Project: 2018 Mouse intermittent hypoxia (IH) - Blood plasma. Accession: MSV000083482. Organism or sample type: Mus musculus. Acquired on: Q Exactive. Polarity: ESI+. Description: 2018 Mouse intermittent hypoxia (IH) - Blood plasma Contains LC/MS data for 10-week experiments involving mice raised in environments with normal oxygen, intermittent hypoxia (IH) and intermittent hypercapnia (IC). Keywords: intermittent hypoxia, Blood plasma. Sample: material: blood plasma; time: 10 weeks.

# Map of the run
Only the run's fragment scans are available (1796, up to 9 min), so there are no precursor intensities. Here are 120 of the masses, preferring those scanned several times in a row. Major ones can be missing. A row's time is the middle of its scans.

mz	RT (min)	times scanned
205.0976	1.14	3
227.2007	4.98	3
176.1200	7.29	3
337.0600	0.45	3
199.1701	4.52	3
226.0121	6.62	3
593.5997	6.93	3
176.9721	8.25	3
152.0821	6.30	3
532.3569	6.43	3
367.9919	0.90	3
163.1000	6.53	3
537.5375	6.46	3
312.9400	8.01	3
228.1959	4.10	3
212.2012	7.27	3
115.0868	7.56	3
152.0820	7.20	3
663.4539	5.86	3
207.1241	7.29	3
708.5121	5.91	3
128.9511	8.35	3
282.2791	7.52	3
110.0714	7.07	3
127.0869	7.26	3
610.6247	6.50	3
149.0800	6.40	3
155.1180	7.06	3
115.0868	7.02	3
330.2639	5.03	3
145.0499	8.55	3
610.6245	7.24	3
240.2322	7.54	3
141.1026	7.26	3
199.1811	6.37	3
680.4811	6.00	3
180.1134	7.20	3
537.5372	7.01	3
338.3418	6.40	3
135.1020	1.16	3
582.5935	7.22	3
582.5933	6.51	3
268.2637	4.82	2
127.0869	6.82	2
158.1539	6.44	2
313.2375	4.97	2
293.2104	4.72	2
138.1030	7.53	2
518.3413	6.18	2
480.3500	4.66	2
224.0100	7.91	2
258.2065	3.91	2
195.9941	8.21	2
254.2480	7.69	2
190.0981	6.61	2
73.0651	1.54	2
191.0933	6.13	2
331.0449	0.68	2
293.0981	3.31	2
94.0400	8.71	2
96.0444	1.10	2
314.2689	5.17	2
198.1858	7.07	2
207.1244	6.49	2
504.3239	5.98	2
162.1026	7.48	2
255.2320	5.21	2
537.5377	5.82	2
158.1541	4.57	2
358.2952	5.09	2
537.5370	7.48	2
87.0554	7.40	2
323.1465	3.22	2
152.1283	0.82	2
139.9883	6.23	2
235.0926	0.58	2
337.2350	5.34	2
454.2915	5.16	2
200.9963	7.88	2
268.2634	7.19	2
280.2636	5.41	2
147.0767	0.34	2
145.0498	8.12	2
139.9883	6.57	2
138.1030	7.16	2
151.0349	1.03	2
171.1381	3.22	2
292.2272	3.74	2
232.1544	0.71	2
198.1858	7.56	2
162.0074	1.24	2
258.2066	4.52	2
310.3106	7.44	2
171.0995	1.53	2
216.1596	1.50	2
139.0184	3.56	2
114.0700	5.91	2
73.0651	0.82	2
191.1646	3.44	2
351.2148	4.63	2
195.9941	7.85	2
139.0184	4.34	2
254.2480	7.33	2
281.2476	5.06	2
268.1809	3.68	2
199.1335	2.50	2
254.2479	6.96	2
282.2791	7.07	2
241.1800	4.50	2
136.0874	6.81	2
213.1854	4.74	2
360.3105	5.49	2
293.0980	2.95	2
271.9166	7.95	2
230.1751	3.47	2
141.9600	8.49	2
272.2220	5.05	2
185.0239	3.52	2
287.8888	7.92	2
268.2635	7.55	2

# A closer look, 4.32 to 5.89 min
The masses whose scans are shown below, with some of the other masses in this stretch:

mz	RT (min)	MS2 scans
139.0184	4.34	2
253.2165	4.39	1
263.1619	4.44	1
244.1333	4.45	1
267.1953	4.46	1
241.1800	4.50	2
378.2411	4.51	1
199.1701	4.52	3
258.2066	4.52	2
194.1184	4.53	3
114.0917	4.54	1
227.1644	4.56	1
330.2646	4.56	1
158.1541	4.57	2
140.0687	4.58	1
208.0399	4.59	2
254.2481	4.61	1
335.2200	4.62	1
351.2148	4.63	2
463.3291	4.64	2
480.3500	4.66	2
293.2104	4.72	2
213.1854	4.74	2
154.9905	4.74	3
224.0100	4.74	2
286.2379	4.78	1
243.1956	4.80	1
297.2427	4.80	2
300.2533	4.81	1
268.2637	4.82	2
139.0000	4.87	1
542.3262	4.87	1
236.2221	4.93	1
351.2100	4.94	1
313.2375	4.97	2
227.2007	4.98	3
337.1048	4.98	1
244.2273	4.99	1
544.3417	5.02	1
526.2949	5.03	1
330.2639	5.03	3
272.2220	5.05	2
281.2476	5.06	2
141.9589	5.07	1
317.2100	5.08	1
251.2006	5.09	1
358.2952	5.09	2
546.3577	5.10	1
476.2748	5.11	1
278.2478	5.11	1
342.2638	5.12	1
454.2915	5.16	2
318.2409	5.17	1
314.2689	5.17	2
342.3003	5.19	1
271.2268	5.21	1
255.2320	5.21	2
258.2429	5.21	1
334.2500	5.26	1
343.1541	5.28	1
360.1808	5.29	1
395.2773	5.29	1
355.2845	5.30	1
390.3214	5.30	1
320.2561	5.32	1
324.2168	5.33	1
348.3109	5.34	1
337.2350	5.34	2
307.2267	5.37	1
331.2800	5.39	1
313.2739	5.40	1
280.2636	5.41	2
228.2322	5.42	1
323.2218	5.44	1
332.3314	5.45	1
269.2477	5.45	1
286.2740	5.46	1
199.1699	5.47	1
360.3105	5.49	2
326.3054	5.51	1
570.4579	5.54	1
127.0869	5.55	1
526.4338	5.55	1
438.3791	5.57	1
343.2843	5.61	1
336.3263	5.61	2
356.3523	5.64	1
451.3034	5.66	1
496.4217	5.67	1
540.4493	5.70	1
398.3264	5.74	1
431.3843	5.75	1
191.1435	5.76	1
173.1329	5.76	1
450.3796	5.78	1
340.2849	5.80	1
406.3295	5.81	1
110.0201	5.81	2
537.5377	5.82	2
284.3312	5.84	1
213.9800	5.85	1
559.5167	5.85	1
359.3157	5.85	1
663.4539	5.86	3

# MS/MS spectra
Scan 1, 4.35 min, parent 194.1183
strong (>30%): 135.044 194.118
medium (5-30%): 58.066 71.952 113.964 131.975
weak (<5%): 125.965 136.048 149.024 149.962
Likely formula C11H15NO2 ([M+H]+, ion C11H16NO2+). This scan alone may not settle the call. (p = 0.73).
Peak assignments: 194.118 precursor; 135.044 C8H7O2+ loss of C3H9N; 58.066 C3H8N+

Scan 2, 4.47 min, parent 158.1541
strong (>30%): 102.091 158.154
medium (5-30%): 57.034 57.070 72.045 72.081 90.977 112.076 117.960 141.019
Likely formula C9H19NO ([M+H]+, ion C9H20NO+).

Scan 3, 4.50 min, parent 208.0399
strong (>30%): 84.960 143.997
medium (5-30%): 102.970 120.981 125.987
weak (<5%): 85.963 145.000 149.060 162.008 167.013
Likely calcium adduct ion: CaC7H10N3O2+. (p = 0.80)

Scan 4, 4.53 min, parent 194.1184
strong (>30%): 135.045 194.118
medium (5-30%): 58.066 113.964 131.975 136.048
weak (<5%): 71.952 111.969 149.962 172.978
Tentatively (4-carboxyphenyl)methyl-trimethylazanium, C[N+](C)(C)Cc1ccc(C(=O)O)cc1 (C11H16NO2, [M]+). (p = 0.58).
Ranked candidates for C11H16NO2 [M]+: (4-carboxyphenyl)methyl-trimethylazanium, C[N+](C)(C)Cc1ccc(C(=O)O)cc1 0.58; none of these 0.42
Peak assignments: 194.118 precursor; 135.045 C8H7O2+ loss of C3H9N; 58.066 C3H8N+

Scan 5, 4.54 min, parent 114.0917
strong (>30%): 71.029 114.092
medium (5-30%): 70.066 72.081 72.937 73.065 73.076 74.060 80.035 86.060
Ion formula probably C6H12NO+. (p = 0.69).
Ranked candidates for C6H11NO [M+H]+: Caprolactam, OC1=NCCCCC1 0.33; none of these 0.67
Peak assignments: 114.092 precursor; 86.060 C4H8NO+ loss of C2H4; 74.060 C3H8NO+ loss of C3H4; 73.065 C4H9O+ loss of C2H3N; 72.081 C4H10N+ loss of C2H2O; 70.066 C4H8N+ loss of C2H4O

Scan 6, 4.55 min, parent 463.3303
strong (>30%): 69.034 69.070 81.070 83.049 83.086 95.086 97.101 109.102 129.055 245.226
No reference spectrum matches. No confident formula. By mass alone: 129.055 C6H9O3+, 109.102 C8H13+, 97.101 C7H13+, 95.086 C7H11+, 83.086 C6H11+, 83.049 C5H7O+, 81.070 C6H9+, 69.070 C5H9+, 69.034 C4H5O+.

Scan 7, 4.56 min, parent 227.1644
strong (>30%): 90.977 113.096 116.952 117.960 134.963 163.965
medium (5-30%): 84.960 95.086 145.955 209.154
Likely formula C13H22O3 ([M+H]+, ion C13H23O3+). Some main peaks are unassigned, so the spectrum may be mixed.

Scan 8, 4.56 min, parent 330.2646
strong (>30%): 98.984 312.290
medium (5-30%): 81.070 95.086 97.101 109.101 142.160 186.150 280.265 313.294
Likely formula C18H32O4 ([M+NH4]+, ion C18H36NO4+). Some main peaks are unassigned, so the spectrum may be mixed.

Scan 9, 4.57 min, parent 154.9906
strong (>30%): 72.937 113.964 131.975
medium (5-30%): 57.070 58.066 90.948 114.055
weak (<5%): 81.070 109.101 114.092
Reads as inorganic or metal-containing ion. (p = 0.80)

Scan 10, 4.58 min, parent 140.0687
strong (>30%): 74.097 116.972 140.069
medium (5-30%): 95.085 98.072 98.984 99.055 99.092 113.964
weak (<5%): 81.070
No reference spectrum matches. No confident formula. By mass alone: 99.055 C4H7N2O+, 98.072 C4H8N3+, 81.070 C6H9+.

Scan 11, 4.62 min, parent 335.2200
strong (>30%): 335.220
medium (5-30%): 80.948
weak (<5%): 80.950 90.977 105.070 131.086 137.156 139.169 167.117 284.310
Comes out with scan 8, and together they fit one molecule, C18H32O4, as [M+NH4]+ there and [M+Na]+ here. The ion is then C18H32NaO4+.

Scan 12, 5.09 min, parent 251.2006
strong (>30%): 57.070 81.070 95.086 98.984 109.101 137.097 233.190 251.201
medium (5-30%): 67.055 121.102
Composition C16H27O2+; not identified further. (p = 1.00).
Peak assignments: 251.201 precursor; 233.190 C16H25O+ loss of H2O; 137.097 C9H13O+; 121.102 C9H13+; 109.101 C8H13+; 95.086 C7H11+; 81.070 C6H9+; 67.055 C5H7+; 57.070 C4H9+

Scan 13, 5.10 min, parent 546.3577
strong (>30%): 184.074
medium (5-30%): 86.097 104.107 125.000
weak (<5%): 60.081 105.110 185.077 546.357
[M+H]+ of LPC 20:3, C28H52NO7P (rule-based lipid annotation). The chain is known only by its carbons and double bonds.
Peak assignments: 546.357 precursor; 184.074 C5H15NO4P+; 125.000 C2H6O4P+; 104.107 C5H14NO+; 86.097 C5H12N+

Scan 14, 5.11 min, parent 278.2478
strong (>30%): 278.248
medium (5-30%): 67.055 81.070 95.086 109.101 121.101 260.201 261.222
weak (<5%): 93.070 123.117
Composition C18H32NO+; not identified further. (p = 0.98).
Peak assignments: 278.248 precursor; 261.222 C18H29O+ loss of NH3; 123.117 C9H15+; 121.101 C9H13+; 109.101 C8H13+; 95.086 C7H11+; 93.070 C7H9+; 81.070 C6H9+; 67.055 C5H7+

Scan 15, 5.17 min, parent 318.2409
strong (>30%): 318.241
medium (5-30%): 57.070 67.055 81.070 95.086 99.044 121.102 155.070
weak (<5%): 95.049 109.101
Composition C18H33NNaO2+; not identified further. This ion alone may not settle the call. (p = 0.94).
Peak assignments: 318.241 precursor; 121.102 C9H13+; 109.101 C8H13+; 99.044 C5H7O2+; 95.086 C7H11+; 95.049 C6H7O+; 81.070 C6H9+; 67.055 C5H7+; 57.070 C4H9+

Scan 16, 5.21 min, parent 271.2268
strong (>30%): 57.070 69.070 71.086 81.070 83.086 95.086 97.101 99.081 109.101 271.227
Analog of FA 18:2;O; mass difference -26.0157, -C2H2. 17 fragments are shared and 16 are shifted. That gives C16H30O3 ([M+H]+). Probably C2H2 fewer; the site is not known. The link is tentative.
Peak assignments: 271.227 precursor; 109.101 C8H13+; 99.081 C6H11O+; 97.101 C7H13+; 95.086 C7H11+; 83.086 C6H11+; 81.070 C6H9+; 71.086 C5H11+; 69.070 C5H9+; 57.070 C4H9+

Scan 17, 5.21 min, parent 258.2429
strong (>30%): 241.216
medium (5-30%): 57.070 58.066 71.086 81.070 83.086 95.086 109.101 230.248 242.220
Composition C15H32NO2+; not identified further. (p = 1.00).
Peak assignments: 241.216 C15H29O2+ loss of NH3; 230.248 C14H32NO+ loss of CO; 109.101 C8H13+; 95.086 C7H11+; 83.086 C6H11+; 81.070 C6H9+; 71.086 C5H11+; 58.066 C3H8N+; 57.070 C4H9+

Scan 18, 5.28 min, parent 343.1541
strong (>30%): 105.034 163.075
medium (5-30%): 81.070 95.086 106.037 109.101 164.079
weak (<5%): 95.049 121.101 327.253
Composition C20H23O5+; not identified further. (p = 0.99). Class: Benzene and substituted derivatives.
Peak assignments: 163.075 C10H11O2+; 121.101 C9H13+; 109.101 C8H13+; 105.034 C7H5O+; 95.086 C7H11+; 95.049 C6H7O+; 81.070 C6H9+

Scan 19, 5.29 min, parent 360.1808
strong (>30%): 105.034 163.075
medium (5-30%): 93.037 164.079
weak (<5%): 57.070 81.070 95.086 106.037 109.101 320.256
Tentatively Di(propylene glycol) dibenzoate, CC(COCC(C)OC(=O)c1ccccc1)OC(=O)c1ccccc1 (C20H22O5, [M+NH4]+). (p = 0.62).
Ranked candidates for C20H22O5 [M+NH4]+: Di(propylene glycol) dibenzoate, CC(COCC(C)OC(=O)c1ccccc1)OC(=O)c1ccccc1 0.62; 2-(2-benzoyloxypropoxy)propyl benzoate, CC(COC(=O)c1ccccc1)OCC(C)OC(=O)c1ccccc1 0.14; 2-(1-benzoyloxypropan-2-yloxy)propyl benzoate, CC(COC(=O)c1ccccc1)OC(C)COC(=O)c1ccccc1 0.06; 3-(3-benzoyloxypropoxy)propyl benzoate, O=C(OCCCOCCCOC(=O)c1ccccc1)c1ccccc1 0.04; none of these 0.14
Peak assignments: 163.075 C10H11O2+; 105.034 C7H5O+

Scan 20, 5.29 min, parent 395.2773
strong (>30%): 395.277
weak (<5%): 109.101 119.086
A weak lead: MG 18:1;O, C21H40O5, [M+Na]+. This ion alone may not settle the call. (p = 0.68).
Peak assignments: 395.277 precursor; 119.086 C9H11+; 109.101 C8H13+

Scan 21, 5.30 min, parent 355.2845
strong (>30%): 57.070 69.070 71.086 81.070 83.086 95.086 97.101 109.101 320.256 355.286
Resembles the [M+H-H2O]+ spectrum of MG 18:1 (m/z 339.2894); the precursor differs by +O. (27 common, 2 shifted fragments) Ion formula C21H39O4+. Treat the relationship as a lead only.
Peak assignments: 355.286 precursor; 109.101 C8H13+; 97.101 C7H13+; 95.086 C7H11+; 83.086 C6H11+; 81.070 C6H9+; 71.086 C5H11+; 69.070 C5H9+; 57.070 C4H9+

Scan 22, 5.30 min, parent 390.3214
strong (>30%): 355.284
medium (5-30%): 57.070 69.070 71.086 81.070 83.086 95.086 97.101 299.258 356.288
Appears at about the same time as scan 20, and the two masses fit one molecule, C21H40O5, as [M+Na]+ there and [M+NH4]+ here. The ion is then C21H44NO5+.
Peak assignments: 355.284 C21H39O4+ loss of H2O + NH3; 299.258 C18H35O3+ loss of C3H9NO2; 97.101 C7H13+; 95.086 C7H11+; 83.086 C6H11+; 81.070 C6H9+; 71.086 C5H11+; 69.070 C5H9+; 57.070 C4H9+

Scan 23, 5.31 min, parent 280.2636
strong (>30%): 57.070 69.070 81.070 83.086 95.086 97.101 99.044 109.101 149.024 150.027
Composition C18H34NO+; not identified further. (p = 0.97).
Peak assignments: 109.101 C8H13+; 97.101 C7H13+; 95.086 C7H11+; 83.086 C6H11+; 81.070 C6H9+; 69.070 C5H9+; 57.070 C4H9+

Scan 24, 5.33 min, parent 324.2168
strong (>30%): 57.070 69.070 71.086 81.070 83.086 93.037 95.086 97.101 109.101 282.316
Composition C18H30NO4+; not identified further. (p = 0.98).
Peak assignments: 109.101 C8H13+; 97.101 C7H13+; 95.086 C7H11+; 83.086 C6H11+; 81.070 C6H9+; 71.086 C5H11+; 69.070 C5H9+; 57.070 C4H9+

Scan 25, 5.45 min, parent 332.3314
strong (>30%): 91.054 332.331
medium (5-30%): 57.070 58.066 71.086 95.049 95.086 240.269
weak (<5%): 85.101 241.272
Benzyl-dimethyl-tetradecylammonium, CCCCCCCCCCCCCC[N+](C)(C)Cc1ccccc1 or a close isomer (C23H42N, [M]+). (p = 0.91).
Peak assignments: 332.331 precursor; 240.269 C16H34N+ loss of C7H8; 95.086 C7H11+; 91.054 C7H7+; 85.101 C6H13+; 71.086 C5H11+; 58.066 C3H8N+; 57.070 C4H9+

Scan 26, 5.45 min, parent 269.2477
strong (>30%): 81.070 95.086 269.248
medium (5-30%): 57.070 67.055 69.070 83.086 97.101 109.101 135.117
Level 3: related to FA 18:1, with -CH2 (-14.0157 Da). 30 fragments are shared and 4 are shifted. So [M+H]+ of C17H32O2. Suggests one CH2 fewer (demethylated form or lower homolog). The scaffold is a hypothesis.
Peak assignments: 269.248 precursor; 135.117 C10H15+; 109.101 C8H13+; 97.101 C7H13+; 95.086 C7H11+; 83.086 C6H11+; 81.070 C6H9+; 69.070 C5H9+; 67.055 C5H7+; 57.070 C4H9+

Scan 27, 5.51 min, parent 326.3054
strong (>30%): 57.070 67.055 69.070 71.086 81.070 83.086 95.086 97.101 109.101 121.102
Composition C20H40NO2+; not identified further. (p = 1.00).
Peak assignments: 121.102 C9H13+; 109.101 C8H13+; 97.101 C7H13+; 95.086 C7H11+; 83.086 C6H11+; 81.070 C6H9+; 71.086 C5H11+; 69.070 C5H9+; 67.055 C5H7+; 57.070 C4H9+

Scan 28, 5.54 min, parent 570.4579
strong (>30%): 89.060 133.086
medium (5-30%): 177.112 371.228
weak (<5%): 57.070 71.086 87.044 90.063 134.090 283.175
Likely formula C29H60O9 ([M+NH4]+, ion C29H64NO9+). (p = 0.96). Class: Organooxygen compounds.
Ranked candidates for C29H60O9 [M+NH4]+: CCCCCCCCCCCC(C)OCCOCCOCCOCCOCCOCCOCCOCCO 0.26; CCCCCCCCCCCCCOCCOCCOCCOCCOCCOCCOCCOCCO 0.14; CCCCCCCCCCC(CC)OCCOCCOCCOCCOCCOCCOCCOCCO (in silico) 0.04; CCCCCCC(CCCCCC)OCCOCCOCCOCCOCCOCCOCCOCCO (in silico) 0.03; none of these 0.53
Peak assignments: 371.228 C16H35O9+; 177.112 C8H17O4+; 133.086 C6H13O3+; 89.060 C4H9O2+; 87.044 C4H7O2+; 71.086 C5H11+; 57.070 C4H9+

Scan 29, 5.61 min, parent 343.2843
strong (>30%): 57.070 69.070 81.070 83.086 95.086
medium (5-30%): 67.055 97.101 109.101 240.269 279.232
Likely formula C20H38O4 ([M+H]+, ion C20H39O4+). (p = 0.81).
Peak assignments: 279.232 C18H31O2+; 109.101 C8H13+; 97.101 C7H13+; 95.086 C7H11+; 83.086 C6H11+; 81.070 C6H9+; 69.070 C5H9+; 67.055 C5H7+; 57.070 C4H9+

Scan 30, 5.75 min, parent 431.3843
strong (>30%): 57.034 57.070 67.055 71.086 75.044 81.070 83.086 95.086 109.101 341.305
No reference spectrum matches. Ranked ion formulas (unconfirmed): C24H51N2O4+, score 0.70. Under C24H51N2O4+: assigned product ions: 341.305 C21H41O3+, 109.101 C8H13+, 95.086 C7H11+, 83.086 C6H11+, 81.070 C6H9+, 75.044 C3H7O2+, 71.086 C5H11+, 67.055 C5H7+, 57.070 C4H9+, 57.034 C3H5O+.

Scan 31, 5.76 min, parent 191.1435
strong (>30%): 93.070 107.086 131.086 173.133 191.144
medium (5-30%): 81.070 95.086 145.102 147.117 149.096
Composition C13H19O+; not identified further. (p = 1.00).
Peak assignments: 191.144 precursor; 173.133 C13H17+ loss of H2O; 149.096 C10H13O+ loss of C3H6; 147.117 C11H15+ loss of C2H4O; 145.102 C11H13+ loss of C2H6O; 131.086 C10H11+ loss of C3H8O; 107.086 C8H11+ loss of C5H8O; 95.086 C7H11+ loss of C6H8O; 93.070 C7H9+ loss of C6H10O; 81.070 C6H9+

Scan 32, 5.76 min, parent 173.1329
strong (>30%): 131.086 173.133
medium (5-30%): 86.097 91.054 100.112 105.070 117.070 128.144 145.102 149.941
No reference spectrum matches. No confident formula. Losses from the precursor: C2H4 to 145.102, C3H6 to 131.086, C4H8 to 117.070, C5H8 to 105.070. By mass alone: 131.086 C10H11+, 117.070 C9H9+, 105.070 C8H9+, 91.054 C7H7+.

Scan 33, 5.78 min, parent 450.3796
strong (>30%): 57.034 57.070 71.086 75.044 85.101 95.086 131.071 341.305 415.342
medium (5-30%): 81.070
Tentatively 3-(2,3-Dihydroxypropoxy)-2-hydroxypropyl stearate, CCCCCCCCCCCCCCCCCC(=O)OCC(O)COCC(O)CO or a related isomer (C24H48O6, [M+NH4]+). (p = 0.53).
Peak assignments: 415.342 C24H47O5+ loss of H2O + NH3; 341.305 C21H41O3+; 131.071 C6H11O3+; 95.086 C7H11+; 85.101 C6H13+; 81.070 C6H9+; 75.044 C3H7O2+; 71.086 C5H11+; 57.070 C4H9+; 57.034 C3H5O+

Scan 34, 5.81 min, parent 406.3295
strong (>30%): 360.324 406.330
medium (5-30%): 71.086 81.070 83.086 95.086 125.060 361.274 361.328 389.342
Ion formula probably C23H45NNaO3+. (p = 0.68).
Ranked candidates for C23H45NO3 [M+Na]+: Serinolamide A, CCCCCCCCCCCCCC=CCCC(=O)N(C)C(CO)COC 0.25; none of these 0.75
Peak assignments: 406.330 precursor; 360.324 C22H43NNaO+ loss of CH2O2; 125.060 C7H9O2+; 95.086 C7H11+; 83.086 C6H11+; 81.070 C6H9+; 71.086 C5H11+

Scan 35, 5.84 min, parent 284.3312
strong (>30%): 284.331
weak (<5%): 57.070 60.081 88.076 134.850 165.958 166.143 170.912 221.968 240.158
Composition C19H42N+; not identified further.

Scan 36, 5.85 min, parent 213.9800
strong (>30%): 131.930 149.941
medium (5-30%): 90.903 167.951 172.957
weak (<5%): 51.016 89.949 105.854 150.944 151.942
Reads as inorganic or metal-containing ion. (p = 0.80)

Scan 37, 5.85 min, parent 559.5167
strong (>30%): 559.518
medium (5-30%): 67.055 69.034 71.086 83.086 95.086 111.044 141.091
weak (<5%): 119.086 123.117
Tentatively N-[2-(hexadecanoylamino)ethyl]hexadecanamide, CCCCCCCCCCCCCCCC(=O)NCCNC(=O)CCCCCCCCCCCCCCC or a related isomer (C34H68N2O2, [M+Na]+). This ion alone may not settle the call. (p = 0.60).
Peak assignments: 559.518 precursor; 141.091 C8H13O2+; 123.117 C9H15+; 119.086 C9H11+; 111.044 C6H7O2+; 95.086 C7H11+; 83.086 C6H11+; 71.086 C5H11+; 69.034 C4H5O+; 67.055 C5H7+

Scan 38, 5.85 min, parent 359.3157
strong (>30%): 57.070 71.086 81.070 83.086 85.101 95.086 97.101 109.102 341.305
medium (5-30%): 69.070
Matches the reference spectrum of MG 18:0: C21H42O4, ion [M+H]+.
Peak assignments: 341.305 C21H41O3+ loss of H2O; 109.102 C8H13+; 97.101 C7H13+; 95.086 C7H11+; 85.101 C6H13+; 83.086 C6H11+; 81.070 C6H9+; 71.086 C5H11+; 69.070 C5H9+; 57.070 C4H9+

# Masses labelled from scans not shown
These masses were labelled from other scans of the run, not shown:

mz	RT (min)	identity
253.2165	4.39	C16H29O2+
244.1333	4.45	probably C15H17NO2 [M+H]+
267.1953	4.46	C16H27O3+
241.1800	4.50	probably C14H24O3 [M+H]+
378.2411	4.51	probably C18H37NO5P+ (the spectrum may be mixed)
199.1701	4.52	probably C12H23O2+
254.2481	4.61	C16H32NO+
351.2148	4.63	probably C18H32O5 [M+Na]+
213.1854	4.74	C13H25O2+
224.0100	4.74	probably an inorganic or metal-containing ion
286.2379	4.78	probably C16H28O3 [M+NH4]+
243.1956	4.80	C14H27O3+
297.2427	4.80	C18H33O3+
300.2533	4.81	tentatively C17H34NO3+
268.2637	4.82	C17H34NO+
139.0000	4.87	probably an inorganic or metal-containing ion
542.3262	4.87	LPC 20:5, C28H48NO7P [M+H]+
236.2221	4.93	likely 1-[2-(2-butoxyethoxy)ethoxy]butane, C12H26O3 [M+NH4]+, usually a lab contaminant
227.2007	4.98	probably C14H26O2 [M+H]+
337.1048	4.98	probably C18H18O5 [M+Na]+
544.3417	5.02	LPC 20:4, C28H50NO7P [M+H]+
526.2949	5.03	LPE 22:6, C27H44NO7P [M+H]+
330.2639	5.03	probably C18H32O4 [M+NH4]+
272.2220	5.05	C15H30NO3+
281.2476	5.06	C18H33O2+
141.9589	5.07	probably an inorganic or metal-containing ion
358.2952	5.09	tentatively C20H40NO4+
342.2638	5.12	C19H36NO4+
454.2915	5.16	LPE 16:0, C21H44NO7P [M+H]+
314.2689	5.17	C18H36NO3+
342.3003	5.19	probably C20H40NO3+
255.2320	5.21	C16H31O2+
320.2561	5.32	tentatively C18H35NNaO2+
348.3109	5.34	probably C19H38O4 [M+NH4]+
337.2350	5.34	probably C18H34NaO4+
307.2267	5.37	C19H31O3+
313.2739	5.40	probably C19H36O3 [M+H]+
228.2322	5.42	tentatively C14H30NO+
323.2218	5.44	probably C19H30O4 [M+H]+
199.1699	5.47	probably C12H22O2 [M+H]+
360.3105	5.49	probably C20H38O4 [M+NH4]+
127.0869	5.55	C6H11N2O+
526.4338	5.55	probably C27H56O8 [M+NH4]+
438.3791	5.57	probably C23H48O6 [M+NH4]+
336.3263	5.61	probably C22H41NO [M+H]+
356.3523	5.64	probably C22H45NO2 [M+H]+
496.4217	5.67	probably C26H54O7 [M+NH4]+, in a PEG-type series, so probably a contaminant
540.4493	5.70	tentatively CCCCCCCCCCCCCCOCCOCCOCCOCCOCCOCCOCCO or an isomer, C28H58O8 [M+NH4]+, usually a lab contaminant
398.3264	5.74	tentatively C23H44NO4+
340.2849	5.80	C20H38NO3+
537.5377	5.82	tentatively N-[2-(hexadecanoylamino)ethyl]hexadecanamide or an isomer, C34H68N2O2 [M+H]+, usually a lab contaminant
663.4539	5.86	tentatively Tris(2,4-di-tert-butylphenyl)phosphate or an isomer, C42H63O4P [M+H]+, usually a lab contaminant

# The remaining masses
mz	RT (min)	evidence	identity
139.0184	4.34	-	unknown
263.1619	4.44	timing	probably [M+Na]+ of the molecule that gives 241.1800 (C14H24O3)
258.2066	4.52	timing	probably [M+NH4]+ of the molecule that gives 241.1800 (C14H24O3)
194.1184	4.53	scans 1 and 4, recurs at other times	tentatively (4-carboxyphenyl)methyl-trimethylazanium, C11H16NO2 [M]+, usually a lab contaminant (perhaps background, or a peak's tail)
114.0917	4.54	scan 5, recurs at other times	tentatively C6H12NO+ (perhaps background, or a peak's tail)
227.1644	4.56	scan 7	probably C13H22O3 [M+H]+ (the spectrum may be mixed)
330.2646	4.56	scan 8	probably C18H32O4 [M+NH4]+ (the spectrum may be mixed)
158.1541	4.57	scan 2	probably C9H19NO [M+H]+
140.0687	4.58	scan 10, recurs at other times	unknown (perhaps background, or a peak's tail)
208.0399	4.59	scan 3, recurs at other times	probably a calcium adduct ion (perhaps background, or a peak's tail)
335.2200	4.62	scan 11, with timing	probably [M+Na]+ of the molecule that gives 330.2646 (C18H32O4)
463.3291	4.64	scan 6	unknown
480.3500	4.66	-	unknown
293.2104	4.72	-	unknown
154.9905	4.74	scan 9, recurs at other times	probably an inorganic or metal-containing ion (perhaps background, or a peak's tail)
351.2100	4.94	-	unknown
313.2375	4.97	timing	probably [M+H]+ of the molecule that gives 330.2639 (C18H32O4)
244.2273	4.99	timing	probably [M+NH4]+ of the molecule that gives 227.2007 (C14H26O2)
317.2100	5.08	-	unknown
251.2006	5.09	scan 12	C16H27O2+
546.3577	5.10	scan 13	LPC 20:3, C28H52NO7P [M+H]+
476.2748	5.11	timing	probably [M+Na]+ of the molecule that gives 454.2915 (LPE 16:0)
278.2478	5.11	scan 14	C18H32NO+
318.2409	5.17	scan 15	probably C18H33NNaO2+
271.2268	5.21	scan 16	probably C16H30O3 [M+H]+
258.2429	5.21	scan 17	C15H32NO2+
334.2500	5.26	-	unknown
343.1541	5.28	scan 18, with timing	probably [M+H]+ of the molecule that gives 360.1808 (tentatively Di(propylene glycol) dibenzoate), usually a lab contaminant
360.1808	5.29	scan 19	tentatively Di(propylene glycol) dibenzoate, C20H22O5 [M+NH4]+, usually a lab contaminant
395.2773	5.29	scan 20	tentatively MG 18:1;O, C21H40O5 [M+Na]+
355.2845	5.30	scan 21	C21H39O4+
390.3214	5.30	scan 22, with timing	probably [M+NH4]+ of the molecule that gives 395.2773 (tentatively MG 18:1;O)
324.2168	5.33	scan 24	C18H30NO4+
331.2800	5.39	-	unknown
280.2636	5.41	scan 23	C18H34NO+
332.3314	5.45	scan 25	Benzyl-dimethyl-tetradecylammonium or an isomer, C23H42N [M]+, usually a lab contaminant
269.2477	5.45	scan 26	probably C17H32O2 [M+H]+
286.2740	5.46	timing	probably [M+NH4]+ of the molecule that gives 269.2477 (C17H32O2)
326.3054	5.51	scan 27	C20H40NO2+
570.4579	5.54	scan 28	probably C29H60O9 [M+NH4]+
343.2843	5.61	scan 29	probably C20H38O4 [M+H]+
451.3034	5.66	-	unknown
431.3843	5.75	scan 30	unknown
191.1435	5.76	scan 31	C13H19O+
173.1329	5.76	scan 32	unknown
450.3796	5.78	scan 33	tentatively 3-(2,3-Dihydroxypropoxy)-2-hydroxypropyl stearate or an isomer, C24H48O6 [M+NH4]+, usually a lab contaminant
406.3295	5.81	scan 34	tentatively C23H45NNaO3+
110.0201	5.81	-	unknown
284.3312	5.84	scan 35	probably C19H42N+
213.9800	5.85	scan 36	probably an inorganic or metal-containing ion
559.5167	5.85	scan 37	tentatively N-[2-(hexadecanoylamino)ethyl]hexadecanamide or an isomer, C34H68N2O2 [M+Na]+, usually a lab contaminant
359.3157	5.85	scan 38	putatively MG 18:0, C21H42O4 [M+H]+

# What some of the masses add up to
- At 4.50 min, 3 masses probably come from one molecule, C14H24O3: 241.1800 [M+H]+, 263.1619 [M+Na]+ and 258.2066 [M+NH4]+.
- At 4.56 min, 2 masses probably come from one molecule, C18H32O4: 330.2646 [M+NH4]+ and 335.2200 [M+Na]+.
- At 4.98 min, 2 masses probably come from one molecule, C14H26O2: 227.2007 [M+H]+ and 244.2273 [M+NH4]+.
- At 5.03 min, 2 masses probably come from one molecule, C18H32O4: 330.2639 [M+NH4]+ and 313.2375 [M+H]+.
- At 5.16 min, 2 masses probably come from one molecule, LPE 16:0 (C21H44NO7P): 454.2915 [M+H]+ and 476.2748 [M+Na]+.
- At 5.29 min, 2 masses probably come from one molecule, tentatively Di(propylene glycol) dibenzoate (C20H22O5), usually a lab contaminant: 360.1808 [M+NH4]+ and 343.1541 [M+H]+.
- At 5.29 min, 2 masses probably come from one molecule, tentatively MG 18:1;O (C21H40O5): 395.2773 [M+Na]+ and 390.3214 [M+NH4]+.
- At 5.45 min, 2 masses probably come from one molecule, C17H32O2: 269.2477 [M+H]+ and 286.2740 [M+NH4]+.